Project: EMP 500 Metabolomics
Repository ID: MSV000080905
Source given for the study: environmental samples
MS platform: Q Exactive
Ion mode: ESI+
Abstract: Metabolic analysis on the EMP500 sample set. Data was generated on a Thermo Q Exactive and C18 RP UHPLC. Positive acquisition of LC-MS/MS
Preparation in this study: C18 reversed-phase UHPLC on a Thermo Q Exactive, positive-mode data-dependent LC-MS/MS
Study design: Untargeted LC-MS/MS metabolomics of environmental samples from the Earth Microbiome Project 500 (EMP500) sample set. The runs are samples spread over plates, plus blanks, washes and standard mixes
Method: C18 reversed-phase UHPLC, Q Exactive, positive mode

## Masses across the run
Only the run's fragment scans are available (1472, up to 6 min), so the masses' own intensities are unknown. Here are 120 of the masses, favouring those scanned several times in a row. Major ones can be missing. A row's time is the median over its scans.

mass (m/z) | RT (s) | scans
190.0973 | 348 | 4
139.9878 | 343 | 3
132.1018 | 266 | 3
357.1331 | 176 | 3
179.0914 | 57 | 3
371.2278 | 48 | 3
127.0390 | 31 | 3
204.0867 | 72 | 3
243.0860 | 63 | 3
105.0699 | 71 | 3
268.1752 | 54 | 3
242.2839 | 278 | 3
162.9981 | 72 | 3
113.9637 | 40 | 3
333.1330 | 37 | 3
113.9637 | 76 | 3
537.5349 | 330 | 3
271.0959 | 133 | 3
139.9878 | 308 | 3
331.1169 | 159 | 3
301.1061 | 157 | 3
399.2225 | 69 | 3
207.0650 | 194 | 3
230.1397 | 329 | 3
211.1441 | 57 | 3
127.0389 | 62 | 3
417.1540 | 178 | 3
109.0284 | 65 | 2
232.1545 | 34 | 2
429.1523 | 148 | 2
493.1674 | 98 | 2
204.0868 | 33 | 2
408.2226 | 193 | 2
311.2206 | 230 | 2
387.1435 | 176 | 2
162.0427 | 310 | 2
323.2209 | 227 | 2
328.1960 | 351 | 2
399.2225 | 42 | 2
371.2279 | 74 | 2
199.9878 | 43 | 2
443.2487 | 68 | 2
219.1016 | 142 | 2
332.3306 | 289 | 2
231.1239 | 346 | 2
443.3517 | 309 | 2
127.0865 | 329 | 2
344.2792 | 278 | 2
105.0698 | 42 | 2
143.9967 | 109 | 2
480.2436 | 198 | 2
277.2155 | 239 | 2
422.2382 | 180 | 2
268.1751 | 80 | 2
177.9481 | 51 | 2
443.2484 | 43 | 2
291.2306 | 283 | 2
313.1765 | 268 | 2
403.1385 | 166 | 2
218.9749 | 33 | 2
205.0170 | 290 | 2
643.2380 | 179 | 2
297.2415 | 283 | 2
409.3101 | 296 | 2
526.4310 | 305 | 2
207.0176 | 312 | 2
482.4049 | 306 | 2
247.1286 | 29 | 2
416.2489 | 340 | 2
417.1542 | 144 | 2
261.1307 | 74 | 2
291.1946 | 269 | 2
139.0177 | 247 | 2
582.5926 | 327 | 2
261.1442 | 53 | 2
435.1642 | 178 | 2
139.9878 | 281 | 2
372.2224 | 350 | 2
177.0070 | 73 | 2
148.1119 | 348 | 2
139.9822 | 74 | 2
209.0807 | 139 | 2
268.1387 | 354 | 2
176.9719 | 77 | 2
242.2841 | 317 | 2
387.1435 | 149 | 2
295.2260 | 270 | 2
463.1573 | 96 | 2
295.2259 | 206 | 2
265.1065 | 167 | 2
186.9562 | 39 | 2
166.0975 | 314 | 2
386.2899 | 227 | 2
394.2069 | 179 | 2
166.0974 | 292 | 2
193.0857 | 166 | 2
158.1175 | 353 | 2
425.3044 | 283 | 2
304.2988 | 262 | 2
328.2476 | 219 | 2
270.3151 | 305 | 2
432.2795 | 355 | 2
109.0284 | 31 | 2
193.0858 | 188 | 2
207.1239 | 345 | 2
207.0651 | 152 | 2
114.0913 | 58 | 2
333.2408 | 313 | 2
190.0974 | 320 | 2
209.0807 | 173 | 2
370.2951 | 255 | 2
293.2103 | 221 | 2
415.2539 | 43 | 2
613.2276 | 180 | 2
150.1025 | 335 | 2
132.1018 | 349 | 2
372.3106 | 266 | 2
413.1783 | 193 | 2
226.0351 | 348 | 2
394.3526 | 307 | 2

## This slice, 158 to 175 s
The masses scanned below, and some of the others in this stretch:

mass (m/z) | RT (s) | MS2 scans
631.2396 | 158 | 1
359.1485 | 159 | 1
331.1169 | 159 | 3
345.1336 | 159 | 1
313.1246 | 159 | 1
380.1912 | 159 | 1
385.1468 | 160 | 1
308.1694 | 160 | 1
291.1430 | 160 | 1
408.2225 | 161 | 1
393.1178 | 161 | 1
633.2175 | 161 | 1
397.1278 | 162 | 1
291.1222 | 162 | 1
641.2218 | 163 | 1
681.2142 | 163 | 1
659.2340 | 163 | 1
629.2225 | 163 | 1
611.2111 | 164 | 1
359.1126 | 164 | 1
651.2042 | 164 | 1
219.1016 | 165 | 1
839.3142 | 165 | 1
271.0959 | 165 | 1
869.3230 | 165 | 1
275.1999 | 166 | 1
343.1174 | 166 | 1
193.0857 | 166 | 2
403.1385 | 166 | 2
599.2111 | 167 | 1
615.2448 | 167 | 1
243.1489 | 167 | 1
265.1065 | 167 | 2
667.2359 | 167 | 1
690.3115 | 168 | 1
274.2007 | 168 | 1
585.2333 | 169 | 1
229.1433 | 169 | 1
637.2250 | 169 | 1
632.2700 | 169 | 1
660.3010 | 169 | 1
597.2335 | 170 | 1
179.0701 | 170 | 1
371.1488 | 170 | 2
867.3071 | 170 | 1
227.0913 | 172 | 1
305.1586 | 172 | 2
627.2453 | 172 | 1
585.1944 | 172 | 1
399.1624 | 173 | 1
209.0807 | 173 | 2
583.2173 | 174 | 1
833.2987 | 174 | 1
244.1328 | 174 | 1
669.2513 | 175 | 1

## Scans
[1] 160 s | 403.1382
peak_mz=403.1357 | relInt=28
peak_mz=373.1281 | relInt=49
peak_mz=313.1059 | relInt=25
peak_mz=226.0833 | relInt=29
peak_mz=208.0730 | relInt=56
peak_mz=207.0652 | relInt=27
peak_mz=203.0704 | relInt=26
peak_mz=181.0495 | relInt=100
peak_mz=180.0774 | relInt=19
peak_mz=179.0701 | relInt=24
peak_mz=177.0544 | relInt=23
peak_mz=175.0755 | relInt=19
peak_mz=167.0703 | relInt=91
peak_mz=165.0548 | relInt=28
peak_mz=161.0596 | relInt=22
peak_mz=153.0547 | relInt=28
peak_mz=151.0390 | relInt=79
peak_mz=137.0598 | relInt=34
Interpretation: Fragments: 181.0495 C9H9O4+, 167.0703 C9H11O3+, 151.0390 C8H7O3+. Composition C21H23O8+; not identified further. Estimated probability 0.99.

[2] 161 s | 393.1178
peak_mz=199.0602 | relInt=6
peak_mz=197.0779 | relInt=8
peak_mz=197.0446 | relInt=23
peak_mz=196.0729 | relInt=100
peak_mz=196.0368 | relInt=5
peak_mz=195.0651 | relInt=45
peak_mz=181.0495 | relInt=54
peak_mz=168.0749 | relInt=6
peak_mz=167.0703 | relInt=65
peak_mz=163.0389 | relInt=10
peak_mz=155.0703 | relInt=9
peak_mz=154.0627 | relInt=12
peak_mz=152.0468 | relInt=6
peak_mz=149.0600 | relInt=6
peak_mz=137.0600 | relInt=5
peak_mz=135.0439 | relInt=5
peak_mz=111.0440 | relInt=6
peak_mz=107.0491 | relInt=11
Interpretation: Fragment formulas: 181.0495 C9H9O4+, 167.0703 C9H11O3+. Likely formula C19H20O9 ([M+H]+, ion C19H21O9+). Estimated probability 0.96.
Ranked candidates for C19H20O9 [M+H]+:
- COc1cc(C(=O)COc2c(OC)cc(C(=O)O)cc2OC)cc(OC)c1O (in silico): 11%
- none of these: 89%

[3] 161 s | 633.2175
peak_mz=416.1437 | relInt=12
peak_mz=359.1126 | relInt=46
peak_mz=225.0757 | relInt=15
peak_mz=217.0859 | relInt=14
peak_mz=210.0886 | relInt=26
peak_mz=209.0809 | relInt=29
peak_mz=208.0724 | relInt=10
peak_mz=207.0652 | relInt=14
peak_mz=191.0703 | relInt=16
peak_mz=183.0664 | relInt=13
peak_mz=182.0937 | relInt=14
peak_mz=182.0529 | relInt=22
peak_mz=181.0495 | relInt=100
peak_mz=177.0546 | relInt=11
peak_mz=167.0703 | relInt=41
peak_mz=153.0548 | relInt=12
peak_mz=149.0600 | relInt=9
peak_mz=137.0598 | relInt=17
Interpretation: Best ion formula, uncertain: C31H37O14+. Estimated probability 0.51.

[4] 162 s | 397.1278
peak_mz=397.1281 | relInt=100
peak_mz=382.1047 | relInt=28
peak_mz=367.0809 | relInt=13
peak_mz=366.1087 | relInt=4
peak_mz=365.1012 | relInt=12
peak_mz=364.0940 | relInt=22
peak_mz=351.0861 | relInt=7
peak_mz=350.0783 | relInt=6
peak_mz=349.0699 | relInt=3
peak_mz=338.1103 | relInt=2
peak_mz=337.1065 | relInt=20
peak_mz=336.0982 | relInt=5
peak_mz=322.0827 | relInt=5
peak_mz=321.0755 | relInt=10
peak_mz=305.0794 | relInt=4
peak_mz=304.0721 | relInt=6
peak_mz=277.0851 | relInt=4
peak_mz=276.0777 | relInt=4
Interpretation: Likely formula C22H20O7 ([M+H]+, ion C22H21O7+). Estimated probability 0.95.

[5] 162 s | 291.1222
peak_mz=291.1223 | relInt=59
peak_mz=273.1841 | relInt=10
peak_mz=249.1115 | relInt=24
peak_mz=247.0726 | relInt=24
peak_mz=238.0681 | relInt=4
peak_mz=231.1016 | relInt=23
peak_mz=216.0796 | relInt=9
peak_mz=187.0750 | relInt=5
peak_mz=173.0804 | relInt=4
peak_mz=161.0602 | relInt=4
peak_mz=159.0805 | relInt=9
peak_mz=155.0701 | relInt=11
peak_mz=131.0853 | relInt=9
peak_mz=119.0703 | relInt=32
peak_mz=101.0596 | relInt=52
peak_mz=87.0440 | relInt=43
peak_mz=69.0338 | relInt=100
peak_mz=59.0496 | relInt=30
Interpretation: Best ion formula, uncertain: C16H19O5+. Estimated probability 0.82.

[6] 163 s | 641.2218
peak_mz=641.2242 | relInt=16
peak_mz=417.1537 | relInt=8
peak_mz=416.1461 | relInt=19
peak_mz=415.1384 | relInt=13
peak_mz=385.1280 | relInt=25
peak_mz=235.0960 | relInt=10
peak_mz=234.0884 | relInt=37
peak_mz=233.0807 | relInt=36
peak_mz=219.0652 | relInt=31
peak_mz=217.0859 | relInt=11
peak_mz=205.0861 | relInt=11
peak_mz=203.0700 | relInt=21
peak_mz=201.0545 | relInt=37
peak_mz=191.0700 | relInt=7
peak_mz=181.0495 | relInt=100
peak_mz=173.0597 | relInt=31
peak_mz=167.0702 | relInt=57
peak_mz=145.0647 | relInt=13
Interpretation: Likely formula C33H36O13 ([M+H]+, ion C33H37O13+). Estimated probability 0.78.

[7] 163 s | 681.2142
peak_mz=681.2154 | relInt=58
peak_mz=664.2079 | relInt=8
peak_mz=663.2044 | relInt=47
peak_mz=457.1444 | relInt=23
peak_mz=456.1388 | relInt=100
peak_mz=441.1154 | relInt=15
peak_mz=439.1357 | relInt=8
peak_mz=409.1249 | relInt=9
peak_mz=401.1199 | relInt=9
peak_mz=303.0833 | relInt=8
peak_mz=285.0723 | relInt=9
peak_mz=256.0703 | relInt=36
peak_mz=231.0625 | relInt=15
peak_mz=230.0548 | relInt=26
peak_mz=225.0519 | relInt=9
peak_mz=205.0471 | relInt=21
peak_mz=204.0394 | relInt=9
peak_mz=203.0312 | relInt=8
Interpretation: Likely formula C33H38O14 ([M+Na]+, ion C33H38NaO14+). Estimated probability 0.96.

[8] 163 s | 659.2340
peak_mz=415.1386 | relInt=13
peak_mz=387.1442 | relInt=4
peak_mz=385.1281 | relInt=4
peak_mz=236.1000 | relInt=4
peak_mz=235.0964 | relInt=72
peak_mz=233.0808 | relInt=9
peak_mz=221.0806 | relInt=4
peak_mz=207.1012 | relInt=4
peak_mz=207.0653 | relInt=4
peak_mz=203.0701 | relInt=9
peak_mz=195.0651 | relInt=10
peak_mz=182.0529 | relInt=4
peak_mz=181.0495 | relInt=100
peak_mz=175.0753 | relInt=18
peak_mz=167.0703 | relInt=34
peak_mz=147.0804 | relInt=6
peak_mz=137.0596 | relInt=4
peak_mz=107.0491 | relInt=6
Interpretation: Elutes with scan 7, and the two masses fit one molecule, C33H38O14, as [M+Na]+ there and [M+H]+ here. The ion is then C33H39O14+.

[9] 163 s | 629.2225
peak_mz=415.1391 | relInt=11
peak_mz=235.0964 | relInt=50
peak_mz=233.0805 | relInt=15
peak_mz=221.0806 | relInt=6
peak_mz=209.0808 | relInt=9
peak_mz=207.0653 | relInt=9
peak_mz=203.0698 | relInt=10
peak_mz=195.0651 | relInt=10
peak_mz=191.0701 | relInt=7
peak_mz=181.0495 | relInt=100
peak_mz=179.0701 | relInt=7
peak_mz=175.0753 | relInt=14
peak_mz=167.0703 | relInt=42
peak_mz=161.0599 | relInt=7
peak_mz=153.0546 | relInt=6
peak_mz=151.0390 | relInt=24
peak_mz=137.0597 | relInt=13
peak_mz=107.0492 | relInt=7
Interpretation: Likely formula C32H36O13 ([M+H]+, ion C32H37O13+). Estimated probability 0.92. Class: Furanoid lignans.

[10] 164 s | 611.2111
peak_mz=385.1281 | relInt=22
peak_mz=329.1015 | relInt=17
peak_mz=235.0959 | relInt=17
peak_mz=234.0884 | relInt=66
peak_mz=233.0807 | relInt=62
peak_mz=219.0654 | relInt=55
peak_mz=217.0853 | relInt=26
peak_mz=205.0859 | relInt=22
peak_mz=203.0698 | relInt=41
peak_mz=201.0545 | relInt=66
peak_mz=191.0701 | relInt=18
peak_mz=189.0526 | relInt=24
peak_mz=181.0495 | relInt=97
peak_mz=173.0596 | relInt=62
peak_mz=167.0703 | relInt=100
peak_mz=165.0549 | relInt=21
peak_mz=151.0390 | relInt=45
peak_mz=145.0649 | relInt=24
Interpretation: Fragment formulas: 233.0807 C13H13O4+, 219.0654 C12H11O4+, 201.0545 C12H9O3+, 181.0495 C9H9O4+, 173.0596 C11H9O2+, 167.0703 C9H11O3+. Composition C32H35O12+; not identified further. Estimated probability 0.95. Class: Furanoid lignans.

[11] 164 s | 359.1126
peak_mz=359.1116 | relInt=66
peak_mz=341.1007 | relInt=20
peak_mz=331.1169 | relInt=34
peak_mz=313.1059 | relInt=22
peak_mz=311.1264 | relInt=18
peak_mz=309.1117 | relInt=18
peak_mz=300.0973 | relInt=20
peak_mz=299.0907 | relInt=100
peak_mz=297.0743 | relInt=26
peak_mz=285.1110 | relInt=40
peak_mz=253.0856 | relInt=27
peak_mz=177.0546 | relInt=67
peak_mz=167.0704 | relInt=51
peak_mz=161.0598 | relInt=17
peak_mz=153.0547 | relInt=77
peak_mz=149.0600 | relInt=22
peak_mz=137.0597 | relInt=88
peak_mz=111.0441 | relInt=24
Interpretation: Composition C19H19O7+; not identified further. Estimated probability 0.98.

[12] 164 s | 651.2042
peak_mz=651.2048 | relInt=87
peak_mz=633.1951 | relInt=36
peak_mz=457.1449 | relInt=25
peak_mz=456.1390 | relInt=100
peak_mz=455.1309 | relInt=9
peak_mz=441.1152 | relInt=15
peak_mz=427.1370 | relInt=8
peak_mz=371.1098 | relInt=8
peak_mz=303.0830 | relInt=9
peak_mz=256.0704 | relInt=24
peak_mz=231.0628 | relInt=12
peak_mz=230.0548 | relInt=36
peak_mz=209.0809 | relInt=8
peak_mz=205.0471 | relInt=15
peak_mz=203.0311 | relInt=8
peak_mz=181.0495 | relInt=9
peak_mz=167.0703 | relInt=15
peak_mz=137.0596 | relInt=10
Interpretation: Elutes with scan 9, and the two masses fit one molecule, C32H36O13, as [M+H]+ there and [M+Na]+ here. So this ion is probably C32H36NaO13+.

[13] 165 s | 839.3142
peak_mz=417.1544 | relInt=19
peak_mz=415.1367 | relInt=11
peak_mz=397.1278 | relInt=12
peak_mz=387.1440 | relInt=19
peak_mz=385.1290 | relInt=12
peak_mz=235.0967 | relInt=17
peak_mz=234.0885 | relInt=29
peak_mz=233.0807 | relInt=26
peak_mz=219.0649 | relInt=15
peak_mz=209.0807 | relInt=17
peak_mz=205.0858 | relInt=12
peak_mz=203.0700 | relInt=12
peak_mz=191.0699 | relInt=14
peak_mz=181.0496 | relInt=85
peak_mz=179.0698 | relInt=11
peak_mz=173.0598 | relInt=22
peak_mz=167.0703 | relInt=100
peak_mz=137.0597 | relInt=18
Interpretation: Assigned product ions: 417.1544 C22H25O8+, 387.1440 C21H23O7+, 233.0807 C13H13O4+, 181.0496 C9H9O4+, 173.0598 C11H9O2+, 167.0703 C9H11O3+. Composition C43H51O17+; not identified further. Estimated probability 0.93.

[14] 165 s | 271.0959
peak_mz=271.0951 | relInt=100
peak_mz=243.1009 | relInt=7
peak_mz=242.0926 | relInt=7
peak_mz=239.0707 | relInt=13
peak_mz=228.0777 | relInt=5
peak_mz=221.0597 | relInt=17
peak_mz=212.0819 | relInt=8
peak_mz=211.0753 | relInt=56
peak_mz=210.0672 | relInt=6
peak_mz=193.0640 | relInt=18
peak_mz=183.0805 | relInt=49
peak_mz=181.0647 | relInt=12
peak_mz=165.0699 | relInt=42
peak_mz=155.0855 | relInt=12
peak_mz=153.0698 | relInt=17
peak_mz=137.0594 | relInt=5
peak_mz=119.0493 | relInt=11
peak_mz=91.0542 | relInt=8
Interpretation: Fragment formulas: 211.0753 C14H11O2+, 183.0805 C13H11O+, 165.0699 C13H9+. Composition C16H15O4+; not identified further. Estimated probability 1.00. Class: Stilbenes.

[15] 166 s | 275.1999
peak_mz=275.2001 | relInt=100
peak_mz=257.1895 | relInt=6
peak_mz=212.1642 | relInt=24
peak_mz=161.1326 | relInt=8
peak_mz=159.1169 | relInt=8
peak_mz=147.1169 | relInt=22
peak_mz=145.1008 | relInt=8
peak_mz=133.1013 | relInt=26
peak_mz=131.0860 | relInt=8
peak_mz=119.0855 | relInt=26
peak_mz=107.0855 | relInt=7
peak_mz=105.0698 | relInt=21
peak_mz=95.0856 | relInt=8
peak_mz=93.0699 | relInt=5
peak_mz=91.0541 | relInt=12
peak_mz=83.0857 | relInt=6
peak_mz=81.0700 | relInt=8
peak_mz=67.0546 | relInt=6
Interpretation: Composition C18H27O2+; not identified further. Estimated probability 1.00.

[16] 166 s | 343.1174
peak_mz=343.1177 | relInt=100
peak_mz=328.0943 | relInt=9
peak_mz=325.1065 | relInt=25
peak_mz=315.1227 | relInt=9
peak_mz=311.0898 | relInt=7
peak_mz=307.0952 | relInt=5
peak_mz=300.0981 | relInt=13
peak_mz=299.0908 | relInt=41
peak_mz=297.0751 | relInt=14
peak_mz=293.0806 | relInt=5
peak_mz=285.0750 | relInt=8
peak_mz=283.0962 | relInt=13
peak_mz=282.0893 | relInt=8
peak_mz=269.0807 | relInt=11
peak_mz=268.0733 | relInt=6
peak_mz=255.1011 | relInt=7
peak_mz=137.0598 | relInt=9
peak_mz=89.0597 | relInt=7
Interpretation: Composition C19H19O6+; not identified further. Estimated probability 1.00.

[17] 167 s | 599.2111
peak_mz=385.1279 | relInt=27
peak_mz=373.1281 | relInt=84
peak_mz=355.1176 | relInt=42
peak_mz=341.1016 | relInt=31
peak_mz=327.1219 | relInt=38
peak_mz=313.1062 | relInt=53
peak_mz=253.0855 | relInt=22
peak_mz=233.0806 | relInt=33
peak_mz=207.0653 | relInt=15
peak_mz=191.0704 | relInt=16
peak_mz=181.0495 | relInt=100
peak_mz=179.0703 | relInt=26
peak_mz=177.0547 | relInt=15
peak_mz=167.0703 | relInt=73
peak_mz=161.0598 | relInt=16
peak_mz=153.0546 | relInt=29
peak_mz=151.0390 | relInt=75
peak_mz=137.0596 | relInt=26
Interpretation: Best ion formula, uncertain: C31H35O12+. Estimated probability 0.78.

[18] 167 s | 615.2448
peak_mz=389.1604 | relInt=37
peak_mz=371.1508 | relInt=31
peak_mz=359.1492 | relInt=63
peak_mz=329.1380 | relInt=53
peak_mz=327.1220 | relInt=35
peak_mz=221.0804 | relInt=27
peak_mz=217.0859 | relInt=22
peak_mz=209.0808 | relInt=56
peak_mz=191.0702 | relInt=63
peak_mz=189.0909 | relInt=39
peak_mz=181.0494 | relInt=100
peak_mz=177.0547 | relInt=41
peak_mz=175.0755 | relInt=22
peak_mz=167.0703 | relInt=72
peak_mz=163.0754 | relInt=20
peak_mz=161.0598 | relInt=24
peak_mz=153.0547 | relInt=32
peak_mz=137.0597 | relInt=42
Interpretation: Likely formula C32H38O12 ([M+H]+, ion C32H39O12+). Estimated probability 0.93.

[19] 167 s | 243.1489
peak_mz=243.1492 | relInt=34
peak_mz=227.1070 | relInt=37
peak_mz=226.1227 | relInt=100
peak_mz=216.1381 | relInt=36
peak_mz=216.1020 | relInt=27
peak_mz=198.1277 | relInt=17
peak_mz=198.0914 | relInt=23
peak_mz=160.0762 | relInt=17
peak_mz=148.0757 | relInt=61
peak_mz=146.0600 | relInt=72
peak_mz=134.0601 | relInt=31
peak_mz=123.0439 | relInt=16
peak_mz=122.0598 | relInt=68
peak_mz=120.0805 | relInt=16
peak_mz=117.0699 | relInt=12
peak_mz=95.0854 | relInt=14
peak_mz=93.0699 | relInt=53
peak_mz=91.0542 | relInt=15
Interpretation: Peaks explained: 226.1227 C15H16NO+, 146.0600 C9H8NO+. [M+H]+ of C15H18N2O; best candidate, uncertain: Huperzine A, CC=C1C2C=C(C)CC1(N)c1ccc(O)nc1C2. Estimated probability 0.63.
Ranked candidates for C15H18N2O [M+H]+:
- Huperzine A, CC=C1C2C=C(C)CC1(N)c1ccc(O)nc1C2: 63%
- none of these: 37%

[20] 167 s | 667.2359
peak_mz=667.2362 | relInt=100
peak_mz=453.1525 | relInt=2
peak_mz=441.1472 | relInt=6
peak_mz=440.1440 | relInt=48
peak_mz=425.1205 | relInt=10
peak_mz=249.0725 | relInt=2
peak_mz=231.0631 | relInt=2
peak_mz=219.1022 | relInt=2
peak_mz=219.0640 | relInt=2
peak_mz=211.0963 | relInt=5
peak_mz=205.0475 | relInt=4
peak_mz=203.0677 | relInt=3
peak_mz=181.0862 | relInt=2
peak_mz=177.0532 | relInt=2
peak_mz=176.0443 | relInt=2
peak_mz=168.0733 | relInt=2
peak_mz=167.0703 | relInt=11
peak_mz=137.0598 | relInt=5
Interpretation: Tentatively COc1cc(C(O)C(CO)Oc2c(OC)cc(C3OCC4C(c5cc(OC)c(O)c(OC)c5)OCC34)cc2OC)cc(OC)c1O or a related isomer (C33H40O13, [M+Na]+). Estimated probability 0.52.
Ranked candidates for C33H40O13 [M+Na]+:
- COc1cc(C(O)C(CO)Oc2c(OC)cc(C3OCC4C(c5cc(OC)c(O)c(OC)c5)OCC34)cc2OC)cc(OC)c1O: 32%
- COc1cc(C2OCC3C(c4cc(OC)c(OC(CO)C(O)c5ccc(OC)c(O)c5OC)c(OC)c4)OCC23)cc(OC)c1O: 21%
- none of these: 47%

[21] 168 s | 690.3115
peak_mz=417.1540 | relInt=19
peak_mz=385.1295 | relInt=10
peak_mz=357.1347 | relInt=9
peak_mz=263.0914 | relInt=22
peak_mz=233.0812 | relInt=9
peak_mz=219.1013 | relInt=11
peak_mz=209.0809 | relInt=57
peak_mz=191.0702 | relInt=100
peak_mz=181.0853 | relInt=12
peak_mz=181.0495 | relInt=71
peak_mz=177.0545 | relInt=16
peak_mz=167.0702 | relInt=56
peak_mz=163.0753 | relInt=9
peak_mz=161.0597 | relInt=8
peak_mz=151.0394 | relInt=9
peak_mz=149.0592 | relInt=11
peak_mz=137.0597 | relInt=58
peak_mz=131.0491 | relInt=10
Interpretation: Likely formula C35H44O13 ([M+NH4]+, ion C35H48NO13+). Estimated probability 0.97.

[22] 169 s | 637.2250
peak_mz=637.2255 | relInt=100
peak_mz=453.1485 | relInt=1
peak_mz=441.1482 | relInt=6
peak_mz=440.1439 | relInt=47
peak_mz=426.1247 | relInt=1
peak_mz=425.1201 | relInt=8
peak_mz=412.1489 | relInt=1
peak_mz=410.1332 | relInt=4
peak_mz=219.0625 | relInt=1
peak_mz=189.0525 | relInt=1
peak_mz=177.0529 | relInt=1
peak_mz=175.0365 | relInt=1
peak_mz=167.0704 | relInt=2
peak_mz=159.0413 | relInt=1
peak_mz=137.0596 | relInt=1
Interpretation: Appears at about the same time as scan 18, and together they fit one molecule, C32H38O12, as [M+H]+ there and [M+Na]+ here. Tentatively COc1ccc(C(O)C(CO)Oc2c(OC)cc(C3OCC4C(c5cc(OC)c(O)c(OC)c5)OCC34)cc2OC)cc1O or a related isomer (C32H38O12, [M+Na]+). Estimated probability 0.52.

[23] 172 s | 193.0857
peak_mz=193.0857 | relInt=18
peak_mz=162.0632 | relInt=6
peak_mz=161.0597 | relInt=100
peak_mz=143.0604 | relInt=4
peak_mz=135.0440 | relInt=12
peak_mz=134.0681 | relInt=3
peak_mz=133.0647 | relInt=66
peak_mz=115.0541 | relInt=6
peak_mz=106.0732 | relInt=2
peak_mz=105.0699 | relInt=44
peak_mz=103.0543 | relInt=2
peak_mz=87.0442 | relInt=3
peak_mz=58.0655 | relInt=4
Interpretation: Fragments: 161.0597 C10H9O2+, 133.0647 C9H9O+, 105.0699 C8H9+. Composition C11H13O3+; not identified further. Estimated probability 1.00.

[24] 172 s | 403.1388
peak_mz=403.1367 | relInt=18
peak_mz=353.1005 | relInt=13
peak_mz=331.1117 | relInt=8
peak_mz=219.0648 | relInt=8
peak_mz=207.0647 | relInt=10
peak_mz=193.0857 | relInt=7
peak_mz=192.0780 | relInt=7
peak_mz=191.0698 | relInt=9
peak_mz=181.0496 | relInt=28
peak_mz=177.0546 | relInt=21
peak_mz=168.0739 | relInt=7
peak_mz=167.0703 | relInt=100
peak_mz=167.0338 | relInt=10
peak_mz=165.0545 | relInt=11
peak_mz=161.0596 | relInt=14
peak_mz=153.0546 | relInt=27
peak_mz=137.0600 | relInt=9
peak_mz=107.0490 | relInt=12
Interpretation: Likely formula C21H22O8 ([M+H]+, ion C21H23O8+). Estimated probability 0.77.
Ranked candidates for C21H22O8 [M+H]+:
- Graminone B, COc1cc(O)cc(C2OCC3C(c4cc(O)c(OC)c(OC)c4)OC(=O)C23)c1: 14%
- none of these: 86%

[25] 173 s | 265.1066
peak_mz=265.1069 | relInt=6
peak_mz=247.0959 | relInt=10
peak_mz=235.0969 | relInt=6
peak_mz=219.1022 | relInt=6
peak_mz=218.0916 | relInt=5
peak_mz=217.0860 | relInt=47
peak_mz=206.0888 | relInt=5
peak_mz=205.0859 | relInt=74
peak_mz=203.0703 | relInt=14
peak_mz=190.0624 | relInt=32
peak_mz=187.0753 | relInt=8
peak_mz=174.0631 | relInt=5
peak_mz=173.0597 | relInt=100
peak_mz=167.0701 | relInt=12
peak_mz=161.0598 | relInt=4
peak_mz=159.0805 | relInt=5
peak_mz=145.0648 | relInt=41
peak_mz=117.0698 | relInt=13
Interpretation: Composition C14H17O5+; not identified further. Estimated probability 1.00.

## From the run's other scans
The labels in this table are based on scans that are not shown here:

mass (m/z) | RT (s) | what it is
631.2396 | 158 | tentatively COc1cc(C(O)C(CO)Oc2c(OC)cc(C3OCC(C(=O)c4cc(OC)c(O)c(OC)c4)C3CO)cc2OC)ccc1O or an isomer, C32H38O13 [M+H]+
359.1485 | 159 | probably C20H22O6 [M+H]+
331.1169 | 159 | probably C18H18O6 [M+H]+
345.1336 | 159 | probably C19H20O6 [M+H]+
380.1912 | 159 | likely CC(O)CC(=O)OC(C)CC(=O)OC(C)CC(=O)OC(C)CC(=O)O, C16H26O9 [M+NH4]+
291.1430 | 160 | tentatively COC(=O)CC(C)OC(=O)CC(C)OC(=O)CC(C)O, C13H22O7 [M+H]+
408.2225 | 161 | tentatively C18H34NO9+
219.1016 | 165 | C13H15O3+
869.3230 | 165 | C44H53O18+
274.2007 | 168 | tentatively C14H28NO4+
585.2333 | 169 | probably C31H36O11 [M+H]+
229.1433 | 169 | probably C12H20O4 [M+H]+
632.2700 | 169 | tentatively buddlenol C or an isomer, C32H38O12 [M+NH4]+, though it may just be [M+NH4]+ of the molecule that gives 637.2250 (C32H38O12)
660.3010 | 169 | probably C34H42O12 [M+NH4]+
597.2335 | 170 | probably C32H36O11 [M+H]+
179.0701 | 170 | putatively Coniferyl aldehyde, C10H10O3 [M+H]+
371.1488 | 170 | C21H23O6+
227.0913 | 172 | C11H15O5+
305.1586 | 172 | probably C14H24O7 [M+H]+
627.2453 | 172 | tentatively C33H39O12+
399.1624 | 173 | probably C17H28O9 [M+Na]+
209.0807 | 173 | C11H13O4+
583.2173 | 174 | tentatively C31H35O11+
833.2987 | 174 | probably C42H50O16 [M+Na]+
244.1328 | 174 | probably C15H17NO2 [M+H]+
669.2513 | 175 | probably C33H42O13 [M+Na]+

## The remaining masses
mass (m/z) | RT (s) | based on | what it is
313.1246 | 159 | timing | probably [M+Na]+ of the molecule that gives 291.1430 (tentatively COC(=O)CC(C)OC(=O)CC(C)OC(=O)CC(C)O)
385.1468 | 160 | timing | probably [M+Na]+ of the molecule that gives 380.1912 (C16H26O9)
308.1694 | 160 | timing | probably [M+NH4]+ of the molecule that gives 291.1430 (tentatively COC(=O)CC(C)OC(=O)CC(C)OC(=O)CC(C)O)
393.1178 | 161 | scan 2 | probably C19H20O9 [M+H]+
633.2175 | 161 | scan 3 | tentatively C31H37O14+
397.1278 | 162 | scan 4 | probably C22H20O7 [M+H]+
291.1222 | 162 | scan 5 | tentatively C16H19O5+
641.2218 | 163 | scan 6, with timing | probably [M+H-H2O]+ of the molecule that gives 659.2340 (C33H38O14)
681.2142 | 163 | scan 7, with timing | probably [M+Na]+ of the molecule that gives 659.2340 (C33H38O14)
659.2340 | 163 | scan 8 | probably C33H38O14 [M+H]+
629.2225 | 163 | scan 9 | probably C32H36O13 [M+H]+
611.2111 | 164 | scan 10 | C32H35O12+
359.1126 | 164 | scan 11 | C19H19O7+
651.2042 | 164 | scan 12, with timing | probably [M+Na]+ of the molecule that gives 629.2225 (C32H36O13)
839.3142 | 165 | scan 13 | C43H51O17+
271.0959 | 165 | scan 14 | C16H15O4+
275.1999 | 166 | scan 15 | C18H27O2+
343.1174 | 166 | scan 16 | C19H19O6+
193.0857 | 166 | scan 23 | C11H13O3+
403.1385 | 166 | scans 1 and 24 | probably C21H22O8 [M+H]+
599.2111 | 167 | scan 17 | tentatively C31H35O12+
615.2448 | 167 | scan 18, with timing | probably [M+H]+ of the molecule that gives 637.2250 (C32H38O12)
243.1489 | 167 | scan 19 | tentatively Huperzine A, C15H18N2O [M+H]+
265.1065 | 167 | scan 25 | C14H17O5+
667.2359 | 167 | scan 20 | tentatively COc1cc(C(O)C(CO)Oc2c(OC)cc(C3OCC4C(c5cc(OC)c(O)c(OC)c5)OCC34)cc2OC)cc(OC)c1O or an isomer, C33H40O13 [M+Na]+
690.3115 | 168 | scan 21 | probably C35H44O13 [M+NH4]+
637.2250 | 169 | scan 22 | tentatively COc1ccc(C(O)C(CO)Oc2c(OC)cc(C3OCC4C(c5cc(OC)c(O)c(OC)c5)OCC34)cc2OC)cc1O or an isomer, C32H38O12 [M+Na]+
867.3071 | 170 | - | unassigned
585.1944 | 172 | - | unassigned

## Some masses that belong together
- At 159 s, 2 masses probably come from one molecule, likely CC(O)CC(=O)OC(C)CC(=O)OC(C)CC(=O)OC(C)CC(=O)O (C16H26O9): 380.1912 [M+NH4]+ and 385.1468 [M+Na]+.
- At 160 s, 3 masses probably come from one molecule, tentatively COC(=O)CC(C)OC(=O)CC(C)OC(=O)CC(C)O (C13H22O7): 291.1430 [M+H]+, 313.1246 [M+Na]+ and 308.1694 [M+NH4]+.
- At 163 s, 3 masses probably come from one molecule, C33H38O14: 659.2340 [M+H]+, 681.2142 [M+Na]+ and 641.2218 [M+H-H2O]+.
- At 163 s, 2 masses probably come from one molecule, C32H36O13: 629.2225 [M+H]+ and 651.2042 [M+Na]+.
- At 169 s, 2 masses probably come from one molecule, tentatively COc1ccc(C(O)C(CO)Oc2c(OC)cc(C3OCC4C(c5cc(OC)c(O)c(OC)c5)OCC34)cc2OC)cc1O or an isomer (C32H38O12): 637.2250 [M+Na]+ and 615.2448 [M+H]+.